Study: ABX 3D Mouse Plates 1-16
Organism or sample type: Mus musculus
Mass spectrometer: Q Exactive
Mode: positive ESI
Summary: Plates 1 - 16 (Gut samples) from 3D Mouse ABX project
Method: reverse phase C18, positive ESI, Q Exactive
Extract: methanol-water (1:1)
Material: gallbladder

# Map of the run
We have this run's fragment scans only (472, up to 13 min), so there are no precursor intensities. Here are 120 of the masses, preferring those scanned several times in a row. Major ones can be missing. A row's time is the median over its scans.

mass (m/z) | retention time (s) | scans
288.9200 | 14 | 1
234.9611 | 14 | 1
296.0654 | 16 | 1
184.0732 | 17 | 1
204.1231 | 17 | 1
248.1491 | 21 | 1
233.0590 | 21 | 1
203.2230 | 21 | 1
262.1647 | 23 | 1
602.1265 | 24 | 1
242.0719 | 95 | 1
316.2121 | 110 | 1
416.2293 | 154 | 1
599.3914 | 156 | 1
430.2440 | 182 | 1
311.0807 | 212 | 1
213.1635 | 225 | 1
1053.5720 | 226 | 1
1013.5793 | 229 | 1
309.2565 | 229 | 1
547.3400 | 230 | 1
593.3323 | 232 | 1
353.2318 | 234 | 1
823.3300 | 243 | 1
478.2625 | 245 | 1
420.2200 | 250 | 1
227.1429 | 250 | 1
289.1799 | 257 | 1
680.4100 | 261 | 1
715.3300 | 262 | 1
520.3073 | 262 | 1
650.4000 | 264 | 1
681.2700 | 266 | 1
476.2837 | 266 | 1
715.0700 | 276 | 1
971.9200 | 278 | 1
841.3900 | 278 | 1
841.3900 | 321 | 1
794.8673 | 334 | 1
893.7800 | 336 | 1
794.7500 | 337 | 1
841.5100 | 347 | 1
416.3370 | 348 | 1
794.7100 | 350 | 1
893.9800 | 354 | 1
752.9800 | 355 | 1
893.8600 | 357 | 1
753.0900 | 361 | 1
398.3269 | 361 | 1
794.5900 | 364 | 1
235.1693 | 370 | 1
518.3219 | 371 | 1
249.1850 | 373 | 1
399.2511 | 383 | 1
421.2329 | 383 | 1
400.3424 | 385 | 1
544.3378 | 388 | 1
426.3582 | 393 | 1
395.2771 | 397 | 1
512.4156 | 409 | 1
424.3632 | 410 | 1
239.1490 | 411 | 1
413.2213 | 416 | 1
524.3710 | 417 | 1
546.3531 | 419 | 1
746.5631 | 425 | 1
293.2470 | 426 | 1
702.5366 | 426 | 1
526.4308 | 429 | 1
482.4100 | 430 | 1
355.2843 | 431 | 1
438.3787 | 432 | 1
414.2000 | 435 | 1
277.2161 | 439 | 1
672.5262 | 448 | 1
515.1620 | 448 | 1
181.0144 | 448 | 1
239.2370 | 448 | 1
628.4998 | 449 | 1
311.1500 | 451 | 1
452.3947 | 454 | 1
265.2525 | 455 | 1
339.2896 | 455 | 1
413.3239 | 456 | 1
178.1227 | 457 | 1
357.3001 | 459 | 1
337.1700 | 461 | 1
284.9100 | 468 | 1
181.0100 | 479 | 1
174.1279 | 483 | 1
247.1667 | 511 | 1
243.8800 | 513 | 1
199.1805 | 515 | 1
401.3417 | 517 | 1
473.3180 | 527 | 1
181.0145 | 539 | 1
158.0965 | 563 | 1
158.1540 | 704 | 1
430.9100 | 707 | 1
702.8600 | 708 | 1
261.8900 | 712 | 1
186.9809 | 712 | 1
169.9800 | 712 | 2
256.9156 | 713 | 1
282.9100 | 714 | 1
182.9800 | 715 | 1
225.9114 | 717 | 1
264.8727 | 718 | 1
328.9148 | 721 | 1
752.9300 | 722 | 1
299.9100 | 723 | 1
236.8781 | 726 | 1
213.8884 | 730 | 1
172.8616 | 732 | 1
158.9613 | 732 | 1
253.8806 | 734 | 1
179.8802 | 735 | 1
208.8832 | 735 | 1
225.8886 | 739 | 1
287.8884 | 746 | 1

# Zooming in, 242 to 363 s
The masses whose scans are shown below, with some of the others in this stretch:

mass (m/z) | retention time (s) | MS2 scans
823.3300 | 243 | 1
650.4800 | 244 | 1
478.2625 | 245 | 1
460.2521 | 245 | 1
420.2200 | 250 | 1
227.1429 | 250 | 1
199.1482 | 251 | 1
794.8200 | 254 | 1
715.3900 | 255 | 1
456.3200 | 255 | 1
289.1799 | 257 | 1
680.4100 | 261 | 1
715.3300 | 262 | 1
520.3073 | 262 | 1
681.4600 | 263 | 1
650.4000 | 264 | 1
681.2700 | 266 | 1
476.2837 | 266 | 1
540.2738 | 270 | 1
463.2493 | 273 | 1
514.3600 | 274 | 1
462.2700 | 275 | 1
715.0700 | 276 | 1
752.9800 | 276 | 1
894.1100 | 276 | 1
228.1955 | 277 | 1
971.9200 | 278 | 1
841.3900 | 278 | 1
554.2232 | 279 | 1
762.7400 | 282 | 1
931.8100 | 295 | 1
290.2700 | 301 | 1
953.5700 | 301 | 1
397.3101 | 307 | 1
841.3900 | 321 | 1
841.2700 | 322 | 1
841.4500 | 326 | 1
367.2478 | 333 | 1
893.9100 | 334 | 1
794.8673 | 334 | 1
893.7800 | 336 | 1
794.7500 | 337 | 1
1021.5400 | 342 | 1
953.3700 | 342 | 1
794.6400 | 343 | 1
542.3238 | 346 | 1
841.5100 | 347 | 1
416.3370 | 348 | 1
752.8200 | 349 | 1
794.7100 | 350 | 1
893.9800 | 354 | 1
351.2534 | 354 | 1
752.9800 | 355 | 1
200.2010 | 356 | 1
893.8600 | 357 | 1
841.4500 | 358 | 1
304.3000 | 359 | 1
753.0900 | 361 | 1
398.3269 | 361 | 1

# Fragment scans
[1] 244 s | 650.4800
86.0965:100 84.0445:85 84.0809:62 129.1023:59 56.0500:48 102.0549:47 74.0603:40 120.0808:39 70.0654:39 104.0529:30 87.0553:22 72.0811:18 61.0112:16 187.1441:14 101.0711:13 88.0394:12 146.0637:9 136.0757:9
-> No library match. No formula scored well. By mass alone: 136.0757 C8H10NO+, 129.1023 C6H13N2O+, 120.0808 C8H10N+, 102.0549 C4H8NO2+, 101.0711 C4H9N2O+, 88.0394 C3H6NO2+, 87.0553 C3H7N2O+, 86.0965 C5H12N+, 84.0809 C5H10N+, 84.0445 C4H6NO+, 74.0603 C3H8NO+, 72.0811 C4H10N+, 70.0654 C4H8N+, 56.0500 C3H6N+. Possible markers: 120.0808 (phenylalanine immonium), 86.0965 (leucine or isoleucine immonium), 84.0809 (lysine or pipecolate immonium).

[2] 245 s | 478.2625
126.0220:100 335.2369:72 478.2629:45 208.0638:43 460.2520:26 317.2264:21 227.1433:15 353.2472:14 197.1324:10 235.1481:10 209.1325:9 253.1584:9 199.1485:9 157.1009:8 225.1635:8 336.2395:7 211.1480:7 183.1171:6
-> The ion is C26H40NO5S+. Likely class: Steroids and steroid derivatives.
Peak assignments: 478.2629 = C26H40NO5S+ (precursor); 460.2520 = C26H38NO4S+ loss of H2O; 353.2472 = C24H33O2+; 335.2369 = C24H31O+; 317.2264 = C24H29+; 253.1584 = C18H21O+; 235.1481 = C18H19+; 227.1433 = C16H19O+; 225.1635 = C17H21+; 211.1480 = C16H19+; 209.1325 = C16H17+; 208.0638 = C7H14NO4S+; 199.1485 = C15H19+; 197.1324 = C15H17+; 183.1171 = C14H15+; 157.1009 = C12H13+; 126.0220 = C2H8NO3S+

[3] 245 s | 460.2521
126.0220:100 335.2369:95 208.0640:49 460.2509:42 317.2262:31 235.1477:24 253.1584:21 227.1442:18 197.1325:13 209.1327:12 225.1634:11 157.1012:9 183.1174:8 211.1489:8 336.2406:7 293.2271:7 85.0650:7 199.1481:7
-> Level 3: related to the [M+H-2H2O]+ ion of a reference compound, CC(CCC(=O)NCCS(=O)(=O)O)C1CCC2C3C(O)CC4CC(=O)CCC4(C)C3CC(O)C12C, with -H2O (-18.0106 Da). Ion formula C26H38NO4S+. Treat the relationship as a lead only.
Peak assignments: 460.2509 = C26H38NO4S+ (precursor); 335.2369 = C24H31O+; 317.2262 = C24H29+; 293.2271 = C22H29+; 253.1584 = C18H21O+; 235.1477 = C18H19+; 225.1634 = C17H21+; 211.1489 = C16H19+; 209.1327 = C16H17+; 208.0640 = C7H14NO4S+; 199.1481 = C15H19+; 197.1325 = C15H17+; 183.1174 = C14H15+; 157.1012 = C12H13+; 126.0220 = C2H8NO3S+

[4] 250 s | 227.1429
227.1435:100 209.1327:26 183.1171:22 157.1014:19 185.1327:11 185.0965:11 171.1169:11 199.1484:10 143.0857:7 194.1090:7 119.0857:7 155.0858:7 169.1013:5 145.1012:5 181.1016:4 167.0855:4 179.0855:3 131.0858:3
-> The ion is C16H19O+.
Peak assignments: 227.1435 = C16H19O+ (precursor); 209.1327 = C16H17+ loss of H2O; 199.1484 = C15H19+ loss of CO; 194.1090 = C15H14+•; 185.1327 = C14H17+ loss of C2H2O; 185.0965 = C13H13O+ loss of C3H6; 183.1171 = C14H15+ loss of C2H4O; 181.1016 = C14H13+ loss of C2H6O; 179.0855 = C14H11+; 171.1169 = C13H15+ loss of C3H4O; 169.1013 = C13H13+ loss of C3H6O; 167.0855 = C13H11+ loss of C3H8O; 157.1014 = C12H13+ loss of C4H6O; 155.0858 = C12H11+ loss of C4H8O; 145.1012 = C11H13+ loss of C5H6O; 143.0857 = C11H11+ loss of C5H8O; 131.0858 = C10H11+ loss of C6H8O; 119.0857 = C9H11+

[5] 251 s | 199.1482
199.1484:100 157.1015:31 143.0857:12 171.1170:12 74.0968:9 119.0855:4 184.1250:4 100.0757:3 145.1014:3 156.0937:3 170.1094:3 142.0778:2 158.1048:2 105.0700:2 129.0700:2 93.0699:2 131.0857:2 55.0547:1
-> The ion is C15H19+.
Peak assignments: 199.1484 = C15H19+ (precursor); 184.1250 = C14H16+•; 171.1170 = C13H15+ loss of C2H4; 157.1015 = C12H13+ loss of C3H6; 145.1014 = C11H13+ loss of C4H6; 143.0857 = C11H11+ loss of C4H8; 131.0857 = C10H11+ loss of C5H8; 129.0700 = C10H9+ loss of C5H10; 119.0855 = C9H11+ loss of C6H8; 105.0700 = C8H9+ loss of C7H10; 93.0699 = C7H9+; 55.0547 = C4H7+

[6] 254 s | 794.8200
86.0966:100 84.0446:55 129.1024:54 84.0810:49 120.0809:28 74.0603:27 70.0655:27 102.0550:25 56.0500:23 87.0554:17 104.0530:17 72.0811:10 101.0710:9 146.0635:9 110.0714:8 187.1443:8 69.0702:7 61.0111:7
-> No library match. No formula scored well. By mass alone: 129.1024 C6H13N2O+, 120.0809 C8H10N+, 110.0714 C5H8N3+, 102.0550 C4H8NO2+, 101.0710 C4H9N2O+, 87.0554 C3H7N2O+, 86.0966 C5H12N+, 84.0810 C5H10N+, 84.0446 C4H6NO+, 74.0603 C3H8NO+, 72.0811 C4H10N+, 70.0655 C4H8N+, 69.0702 C5H9+, 56.0500 C3H6N+. Possible markers: 120.0809 (phenylalanine immonium), 86.0966 (leucine or isoleucine immonium), 84.0810 (lysine or pipecolate immonium).

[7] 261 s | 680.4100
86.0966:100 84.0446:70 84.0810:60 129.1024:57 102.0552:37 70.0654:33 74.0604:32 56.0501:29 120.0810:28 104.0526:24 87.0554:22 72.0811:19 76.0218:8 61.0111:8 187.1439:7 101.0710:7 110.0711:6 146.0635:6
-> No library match. No formula scored well. By mass alone: 129.1024 C6H13N2O+, 120.0810 C8H10N+, 110.0711 C5H8N3+, 102.0552 C4H8NO2+, 101.0710 C4H9N2O+, 87.0554 C3H7N2O+, 86.0966 C5H12N+, 84.0810 C5H10N+, 84.0446 C4H6NO+, 74.0604 C3H8NO+, 72.0811 C4H10N+, 70.0654 C4H8N+, 56.0501 C3H6N+. Possible markers: 120.0810 (phenylalanine immonium), 86.0966 (leucine or isoleucine immonium), 84.0810 (lysine or pipecolate immonium).

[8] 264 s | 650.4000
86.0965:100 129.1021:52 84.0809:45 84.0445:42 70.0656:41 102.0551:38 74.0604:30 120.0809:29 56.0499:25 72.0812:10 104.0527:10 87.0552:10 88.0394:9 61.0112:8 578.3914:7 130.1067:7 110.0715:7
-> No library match. No formula scored well. By mass alone: 129.1021 C6H13N2O+, 120.0809 C8H10N+, 110.0715 C5H8N3+, 102.0551 C4H8NO2+, 88.0394 C3H6NO2+, 87.0552 C3H7N2O+, 86.0965 C5H12N+, 84.0809 C5H10N+, 84.0445 C4H6NO+, 74.0604 C3H8NO+, 72.0812 C4H10N+, 70.0656 C4H8N+, 56.0499 C3H6N+. Possible markers: 120.0809 (phenylalanine immonium), 86.0965 (leucine or isoleucine immonium), 84.0809 (lysine or pipecolate immonium).

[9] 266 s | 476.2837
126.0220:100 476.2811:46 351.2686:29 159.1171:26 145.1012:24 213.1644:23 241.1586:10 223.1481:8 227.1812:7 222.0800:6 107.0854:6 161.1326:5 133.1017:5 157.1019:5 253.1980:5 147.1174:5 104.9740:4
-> Ion C27H42NO4S+, likely [M+H-2H2O]+ of C27H45NO6S; structure open. Likely class: Steroids and steroid derivatives.
Peak assignments: 476.2811 = C27H42NO4S+ (precursor); 351.2686 = C25H35O+; 253.1980 = C16H29S+; 241.1586 = C17H21O+; 223.1481 = C17H19+; 222.0800 = C8H16NO4S+; 213.1644 = C16H21+; 161.1326 = C12H17+; 159.1171 = C12H15+; 157.1019 = C12H13+; 147.1174 = C11H15+; 145.1012 = C11H13+; 133.1017 = C10H13+; 126.0220 = C2H8NO3S+; 107.0854 = C8H11+
Structure candidates for C27H45NO6S [M+H-2H2O]+, most likely first: CC(C1CC1C(=O)NCCS(=O)(=O)O)C1CCC2C3C(O)CC4CC(O)CCC4(C)C3CCC12C: 0.18; CC(CC(C)C1CCC2C3C(=O)CC4CC(O)CCC4(C)C3CCC12C)C(=O)NCCS(=O)(=O)O: 0.06; CC(CCCC(=O)NCCS(=O)(=O)O)C1CCC2C3C=CC4CC(O)CCC4(C)C3CC(O)C12C (in silico): 0.04; something else: 0.72

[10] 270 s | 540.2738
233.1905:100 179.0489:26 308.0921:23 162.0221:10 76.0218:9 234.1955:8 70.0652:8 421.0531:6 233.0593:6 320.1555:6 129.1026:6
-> Best ion formula, uncertain: C26H42N3O7S+. Likely class: Carboxylic acids and derivatives.
Peak assignments: 308.0921 = C10H18N3O6S+; 233.1905 = C16H25O+; 162.0221 = C5H8NO3S+; 129.1026 = C6H13N2O+; 76.0218 = C2H6NS+; 70.0652 = C4H8N+

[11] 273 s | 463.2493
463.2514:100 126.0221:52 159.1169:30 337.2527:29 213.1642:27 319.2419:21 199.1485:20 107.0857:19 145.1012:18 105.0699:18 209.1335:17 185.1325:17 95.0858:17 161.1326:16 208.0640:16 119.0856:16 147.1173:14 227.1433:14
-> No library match. No formula scored well. By mass alone: 161.1326 C12H17+, 159.1169 C12H15+, 147.1173 C11H15+, 145.1012 C11H13+, 119.0856 C9H11+, 107.0857 C8H11+, 105.0699 C8H9+, 95.0858 C7H11+.

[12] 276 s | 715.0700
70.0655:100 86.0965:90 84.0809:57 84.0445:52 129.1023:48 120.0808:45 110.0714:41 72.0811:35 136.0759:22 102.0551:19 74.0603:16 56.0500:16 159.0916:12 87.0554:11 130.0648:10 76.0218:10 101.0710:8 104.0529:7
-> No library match. No formula scored well. By mass alone: 159.0916 C10H11N2+, 136.0759 C8H10NO+, 130.0648 C9H8N+, 129.1023 C6H13N2O+, 120.0808 C8H10N+, 110.0714 C5H8N3+, 102.0551 C4H8NO2+, 101.0710 C4H9N2O+, 87.0554 C3H7N2O+, 86.0965 C5H12N+, 84.0809 C5H10N+, 84.0445 C4H6NO+, 74.0603 C3H8NO+, 72.0811 C4H10N+, 70.0655 C4H8N+, 56.0500 C3H6N+. Possible markers: 136.0759 (tyrosine immonium), 120.0808 (phenylalanine immonium), 110.0714 (histidine immonium).

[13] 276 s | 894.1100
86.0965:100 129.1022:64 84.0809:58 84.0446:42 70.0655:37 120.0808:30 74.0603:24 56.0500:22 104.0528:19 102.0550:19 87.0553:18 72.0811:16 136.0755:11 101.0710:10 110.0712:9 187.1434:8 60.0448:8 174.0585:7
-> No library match. No formula scored well. By mass alone: 136.0755 C8H10NO+, 129.1022 C6H13N2O+, 120.0808 C8H10N+, 110.0712 C5H8N3+, 102.0550 C4H8NO2+, 101.0710 C4H9N2O+, 87.0553 C3H7N2O+, 86.0965 C5H12N+, 84.0809 C5H10N+, 84.0446 C4H6NO+, 74.0603 C3H8NO+, 72.0811 C4H10N+, 70.0655 C4H8N+, 60.0448 C2H6NO+, 56.0500 C3H6N+. Possible markers: 120.0808 (phenylalanine immonium), 86.0965 (leucine or isoleucine immonium), 84.0809 (lysine or pipecolate immonium).

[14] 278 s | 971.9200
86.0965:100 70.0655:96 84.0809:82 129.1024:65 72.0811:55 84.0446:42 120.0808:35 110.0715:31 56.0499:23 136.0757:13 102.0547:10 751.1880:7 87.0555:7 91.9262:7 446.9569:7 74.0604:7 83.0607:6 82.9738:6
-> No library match. No formula scored well. By mass alone: 136.0757 C8H10NO+, 129.1024 C6H13N2O+, 120.0808 C8H10N+, 110.0715 C5H8N3+, 102.0547 C4H8NO2+, 87.0555 C3H7N2O+, 86.0965 C5H12N+, 84.0809 C5H10N+, 84.0446 C4H6NO+, 83.0607 C4H7N2+, 74.0604 C3H8NO+, 72.0811 C4H10N+, 70.0655 C4H8N+, 56.0499 C3H6N+. Possible markers: 120.0808 (phenylalanine immonium), 110.0715 (histidine immonium), 86.0965 (leucine or isoleucine immonium).

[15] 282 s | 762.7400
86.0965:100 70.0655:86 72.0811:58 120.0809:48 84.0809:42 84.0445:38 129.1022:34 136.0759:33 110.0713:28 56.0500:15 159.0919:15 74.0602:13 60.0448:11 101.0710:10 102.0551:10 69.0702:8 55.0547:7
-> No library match. No formula scored well. By mass alone: 159.0919 C10H11N2+, 136.0759 C8H10NO+, 129.1022 C6H13N2O+, 120.0809 C8H10N+, 110.0713 C5H8N3+, 102.0551 C4H8NO2+, 101.0710 C4H9N2O+, 86.0965 C5H12N+, 84.0809 C5H10N+, 84.0445 C4H6NO+, 74.0602 C3H8NO+, 72.0811 C4H10N+, 70.0655 C4H8N+, 69.0702 C5H9+, 60.0448 C2H6NO+, 56.0500 C3H6N+, 55.0547 C4H7+. Possible markers: 136.0759 (tyrosine immonium), 120.0809 (phenylalanine immonium), 110.0713 (histidine immonium).

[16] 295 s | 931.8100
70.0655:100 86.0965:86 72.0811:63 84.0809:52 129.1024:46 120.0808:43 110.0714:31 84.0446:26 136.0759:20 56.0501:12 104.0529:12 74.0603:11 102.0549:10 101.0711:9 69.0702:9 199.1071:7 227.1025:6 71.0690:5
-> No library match. No formula scored well. By mass alone: 136.0759 C8H10NO+, 129.1024 C6H13N2O+, 120.0808 C8H10N+, 110.0714 C5H8N3+, 102.0549 C4H8NO2+, 101.0711 C4H9N2O+, 86.0965 C5H12N+, 84.0809 C5H10N+, 84.0446 C4H6NO+, 74.0603 C3H8NO+, 72.0811 C4H10N+, 70.0655 C4H8N+, 69.0702 C5H9+, 56.0501 C3H6N+. Possible markers: 136.0759 (tyrosine immonium), 120.0808 (phenylalanine immonium), 110.0714 (histidine immonium).

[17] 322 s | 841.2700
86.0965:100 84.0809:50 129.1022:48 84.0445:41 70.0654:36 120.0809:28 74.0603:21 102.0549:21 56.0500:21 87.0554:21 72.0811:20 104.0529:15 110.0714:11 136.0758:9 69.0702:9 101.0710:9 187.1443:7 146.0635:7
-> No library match. No formula scored well. By mass alone: 136.0758 C8H10NO+, 129.1022 C6H13N2O+, 120.0809 C8H10N+, 110.0714 C5H8N3+, 102.0549 C4H8NO2+, 101.0710 C4H9N2O+, 87.0554 C3H7N2O+, 86.0965 C5H12N+, 84.0809 C5H10N+, 84.0445 C4H6NO+, 74.0603 C3H8NO+, 72.0811 C4H10N+, 70.0654 C4H8N+, 69.0702 C5H9+, 56.0500 C3H6N+. Possible markers: 120.0809 (phenylalanine immonium), 86.0965 (leucine or isoleucine immonium), 84.0809 (lysine or pipecolate immonium).

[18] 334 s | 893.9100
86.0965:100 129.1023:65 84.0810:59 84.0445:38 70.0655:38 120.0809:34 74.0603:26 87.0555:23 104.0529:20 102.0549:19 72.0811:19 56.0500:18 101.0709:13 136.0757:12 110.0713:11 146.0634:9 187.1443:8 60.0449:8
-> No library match. No formula scored well. By mass alone: 136.0757 C8H10NO+, 129.1023 C6H13N2O+, 120.0809 C8H10N+, 110.0713 C5H8N3+, 102.0549 C4H8NO2+, 101.0709 C4H9N2O+, 87.0555 C3H7N2O+, 86.0965 C5H12N+, 84.0810 C5H10N+, 84.0445 C4H6NO+, 74.0603 C3H8NO+, 72.0811 C4H10N+, 70.0655 C4H8N+, 60.0449 C2H6NO+, 56.0500 C3H6N+. Possible markers: 120.0809 (phenylalanine immonium), 86.0965 (leucine or isoleucine immonium), 84.0810 (lysine or pipecolate immonium).

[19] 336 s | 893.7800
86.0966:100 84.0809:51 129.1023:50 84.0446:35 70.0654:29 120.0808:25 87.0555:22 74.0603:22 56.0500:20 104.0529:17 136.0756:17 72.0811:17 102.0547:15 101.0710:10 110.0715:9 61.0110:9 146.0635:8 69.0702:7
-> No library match. No formula scored well. By mass alone: 136.0756 C8H10NO+, 129.1023 C6H13N2O+, 120.0808 C8H10N+, 110.0715 C5H8N3+, 102.0547 C4H8NO2+, 101.0710 C4H9N2O+, 87.0555 C3H7N2O+, 86.0966 C5H12N+, 84.0809 C5H10N+, 84.0446 C4H6NO+, 74.0603 C3H8NO+, 72.0811 C4H10N+, 70.0654 C4H8N+, 69.0702 C5H9+, 56.0500 C3H6N+. Possible markers: 136.0756 (tyrosine immonium), 120.0808 (phenylalanine immonium), 86.0966 (leucine or isoleucine immonium).

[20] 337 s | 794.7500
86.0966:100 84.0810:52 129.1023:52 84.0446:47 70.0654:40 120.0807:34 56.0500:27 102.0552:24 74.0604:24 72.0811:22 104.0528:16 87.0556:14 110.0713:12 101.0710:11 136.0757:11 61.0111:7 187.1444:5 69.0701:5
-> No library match. No formula scored well. By mass alone: 136.0757 C8H10NO+, 129.1023 C6H13N2O+, 120.0807 C8H10N+, 110.0713 C5H8N3+, 102.0552 C4H8NO2+, 101.0710 C4H9N2O+, 87.0556 C3H7N2O+, 86.0966 C5H12N+, 84.0810 C5H10N+, 84.0446 C4H6NO+, 74.0604 C3H8NO+, 72.0811 C4H10N+, 70.0654 C4H8N+, 56.0500 C3H6N+. Possible markers: 120.0807 (phenylalanine immonium), 86.0966 (leucine or isoleucine immonium), 84.0810 (lysine or pipecolate immonium).

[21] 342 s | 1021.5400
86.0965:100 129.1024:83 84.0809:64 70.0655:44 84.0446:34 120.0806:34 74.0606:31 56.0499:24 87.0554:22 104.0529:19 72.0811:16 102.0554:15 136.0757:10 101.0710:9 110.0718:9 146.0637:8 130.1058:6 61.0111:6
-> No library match. No formula scored well. By mass alone: 136.0757 C8H10NO+, 129.1024 C6H13N2O+, 120.0806 C8H10N+, 102.0554 C4H8NO2+, 101.0710 C4H9N2O+, 87.0554 C3H7N2O+, 86.0965 C5H12N+, 84.0809 C5H10N+, 84.0446 C4H6NO+, 74.0606 C3H8NO+, 72.0811 C4H10N+, 70.0655 C4H8N+, 56.0499 C3H6N+. Possible markers: 120.0806 (phenylalanine immonium), 86.0965 (leucine or isoleucine immonium), 84.0809 (lysine or pipecolate immonium).

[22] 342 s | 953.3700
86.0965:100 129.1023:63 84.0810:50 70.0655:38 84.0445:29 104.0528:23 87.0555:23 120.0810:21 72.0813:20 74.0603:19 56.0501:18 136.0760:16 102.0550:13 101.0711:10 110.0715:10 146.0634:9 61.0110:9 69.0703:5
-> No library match. No formula scored well. By mass alone: 136.0760 C8H10NO+, 129.1023 C6H13N2O+, 120.0810 C8H10N+, 110.0715 C5H8N3+, 102.0550 C4H8NO2+, 101.0711 C4H9N2O+, 87.0555 C3H7N2O+, 86.0965 C5H12N+, 84.0810 C5H10N+, 84.0445 C4H6NO+, 74.0603 C3H8NO+, 72.0813 C4H10N+, 70.0655 C4H8N+, 69.0703 C5H9+, 56.0501 C3H6N+. Possible markers: 136.0760 (tyrosine immonium), 120.0810 (phenylalanine immonium), 86.0965 (leucine or isoleucine immonium).

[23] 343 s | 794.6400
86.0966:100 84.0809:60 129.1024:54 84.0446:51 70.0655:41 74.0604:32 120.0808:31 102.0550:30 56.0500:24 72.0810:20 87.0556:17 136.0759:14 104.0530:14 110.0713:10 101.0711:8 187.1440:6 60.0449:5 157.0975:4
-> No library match. No formula scored well. By mass alone: 136.0759 C8H10NO+, 129.1024 C6H13N2O+, 120.0808 C8H10N+, 110.0713 C5H8N3+, 102.0550 C4H8NO2+, 101.0711 C4H9N2O+, 87.0556 C3H7N2O+, 86.0966 C5H12N+, 84.0809 C5H10N+, 84.0446 C4H6NO+, 74.0604 C3H8NO+, 72.0810 C4H10N+, 70.0655 C4H8N+, 56.0500 C3H6N+. Possible markers: 120.0808 (phenylalanine immonium), 86.0966 (leucine or isoleucine immonium), 84.0809 (lysine or pipecolate immonium).

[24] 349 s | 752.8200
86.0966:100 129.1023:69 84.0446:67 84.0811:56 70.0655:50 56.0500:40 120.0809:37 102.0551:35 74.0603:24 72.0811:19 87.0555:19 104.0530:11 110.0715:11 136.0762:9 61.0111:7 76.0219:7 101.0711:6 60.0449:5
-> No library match. No formula scored well. By mass alone: 136.0762 C8H10NO+, 129.1023 C6H13N2O+, 120.0809 C8H10N+, 110.0715 C5H8N3+, 102.0551 C4H8NO2+, 101.0711 C4H9N2O+, 87.0555 C3H7N2O+, 86.0966 C5H12N+, 84.0811 C5H10N+, 84.0446 C4H6NO+, 74.0603 C3H8NO+, 72.0811 C4H10N+, 70.0655 C4H8N+, 60.0449 C2H6NO+, 56.0500 C3H6N+. Possible markers: 120.0809 (phenylalanine immonium), 86.0966 (leucine or isoleucine immonium), 84.0811 (lysine or pipecolate immonium).

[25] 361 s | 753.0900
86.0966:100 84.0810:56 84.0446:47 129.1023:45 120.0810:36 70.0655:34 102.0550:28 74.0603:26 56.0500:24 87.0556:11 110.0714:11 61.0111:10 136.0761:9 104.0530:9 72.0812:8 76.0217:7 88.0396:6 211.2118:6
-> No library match. No formula scored well. By mass alone: 136.0761 C8H10NO+, 129.1023 C6H13N2O+, 120.0810 C8H10N+, 110.0714 C5H8N3+, 102.0550 C4H8NO2+, 88.0396 C3H6NO2+, 87.0556 C3H7N2O+, 86.0966 C5H12N+, 84.0810 C5H10N+, 84.0446 C4H6NO+, 74.0603 C3H8NO+, 72.0812 C4H10N+, 70.0655 C4H8N+, 56.0500 C3H6N+. Possible markers: 120.0810 (phenylalanine immonium), 86.0966 (leucine or isoleucine immonium), 84.0810 (lysine or pipecolate immonium).

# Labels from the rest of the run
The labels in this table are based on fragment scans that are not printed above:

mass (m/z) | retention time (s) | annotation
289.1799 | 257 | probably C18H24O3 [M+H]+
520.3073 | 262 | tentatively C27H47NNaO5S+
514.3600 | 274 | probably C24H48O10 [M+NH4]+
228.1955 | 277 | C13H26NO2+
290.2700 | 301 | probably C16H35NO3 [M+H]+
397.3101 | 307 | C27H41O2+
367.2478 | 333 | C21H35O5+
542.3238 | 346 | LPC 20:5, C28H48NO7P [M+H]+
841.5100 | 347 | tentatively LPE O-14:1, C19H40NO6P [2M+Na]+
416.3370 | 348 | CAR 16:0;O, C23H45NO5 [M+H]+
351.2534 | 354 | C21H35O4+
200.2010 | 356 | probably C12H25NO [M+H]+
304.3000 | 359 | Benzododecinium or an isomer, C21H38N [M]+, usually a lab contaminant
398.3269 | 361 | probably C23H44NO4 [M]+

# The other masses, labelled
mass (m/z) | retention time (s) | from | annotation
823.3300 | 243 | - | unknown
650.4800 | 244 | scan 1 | unknown
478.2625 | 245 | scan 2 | C26H40NO5S+
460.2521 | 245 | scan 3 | C26H38NO4S+
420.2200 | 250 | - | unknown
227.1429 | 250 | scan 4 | C16H19O+
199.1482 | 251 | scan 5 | C15H19+
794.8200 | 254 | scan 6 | unknown
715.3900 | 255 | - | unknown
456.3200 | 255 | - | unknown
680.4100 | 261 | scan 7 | unknown
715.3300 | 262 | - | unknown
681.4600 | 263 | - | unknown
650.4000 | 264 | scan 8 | unknown
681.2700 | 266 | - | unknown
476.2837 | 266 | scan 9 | probably C27H45NO6S [M+H-2H2O]+
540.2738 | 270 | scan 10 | tentatively C26H42N3O7S+
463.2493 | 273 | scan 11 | unknown
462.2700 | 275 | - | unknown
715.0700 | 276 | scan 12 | unknown
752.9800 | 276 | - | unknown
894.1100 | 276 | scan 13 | unknown
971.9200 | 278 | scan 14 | unknown
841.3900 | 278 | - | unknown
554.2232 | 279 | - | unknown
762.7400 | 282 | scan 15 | unknown
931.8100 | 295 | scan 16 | unknown
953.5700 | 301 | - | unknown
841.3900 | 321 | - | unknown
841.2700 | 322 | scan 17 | unknown
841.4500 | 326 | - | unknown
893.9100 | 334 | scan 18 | unknown
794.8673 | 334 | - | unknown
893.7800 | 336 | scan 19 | unknown
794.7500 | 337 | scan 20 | unknown
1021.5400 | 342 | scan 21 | unknown
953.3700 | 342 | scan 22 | unknown
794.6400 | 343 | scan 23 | unknown
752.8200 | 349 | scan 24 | unknown
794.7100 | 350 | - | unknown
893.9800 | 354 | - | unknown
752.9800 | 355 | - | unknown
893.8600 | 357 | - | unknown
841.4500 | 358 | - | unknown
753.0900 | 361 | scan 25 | unknown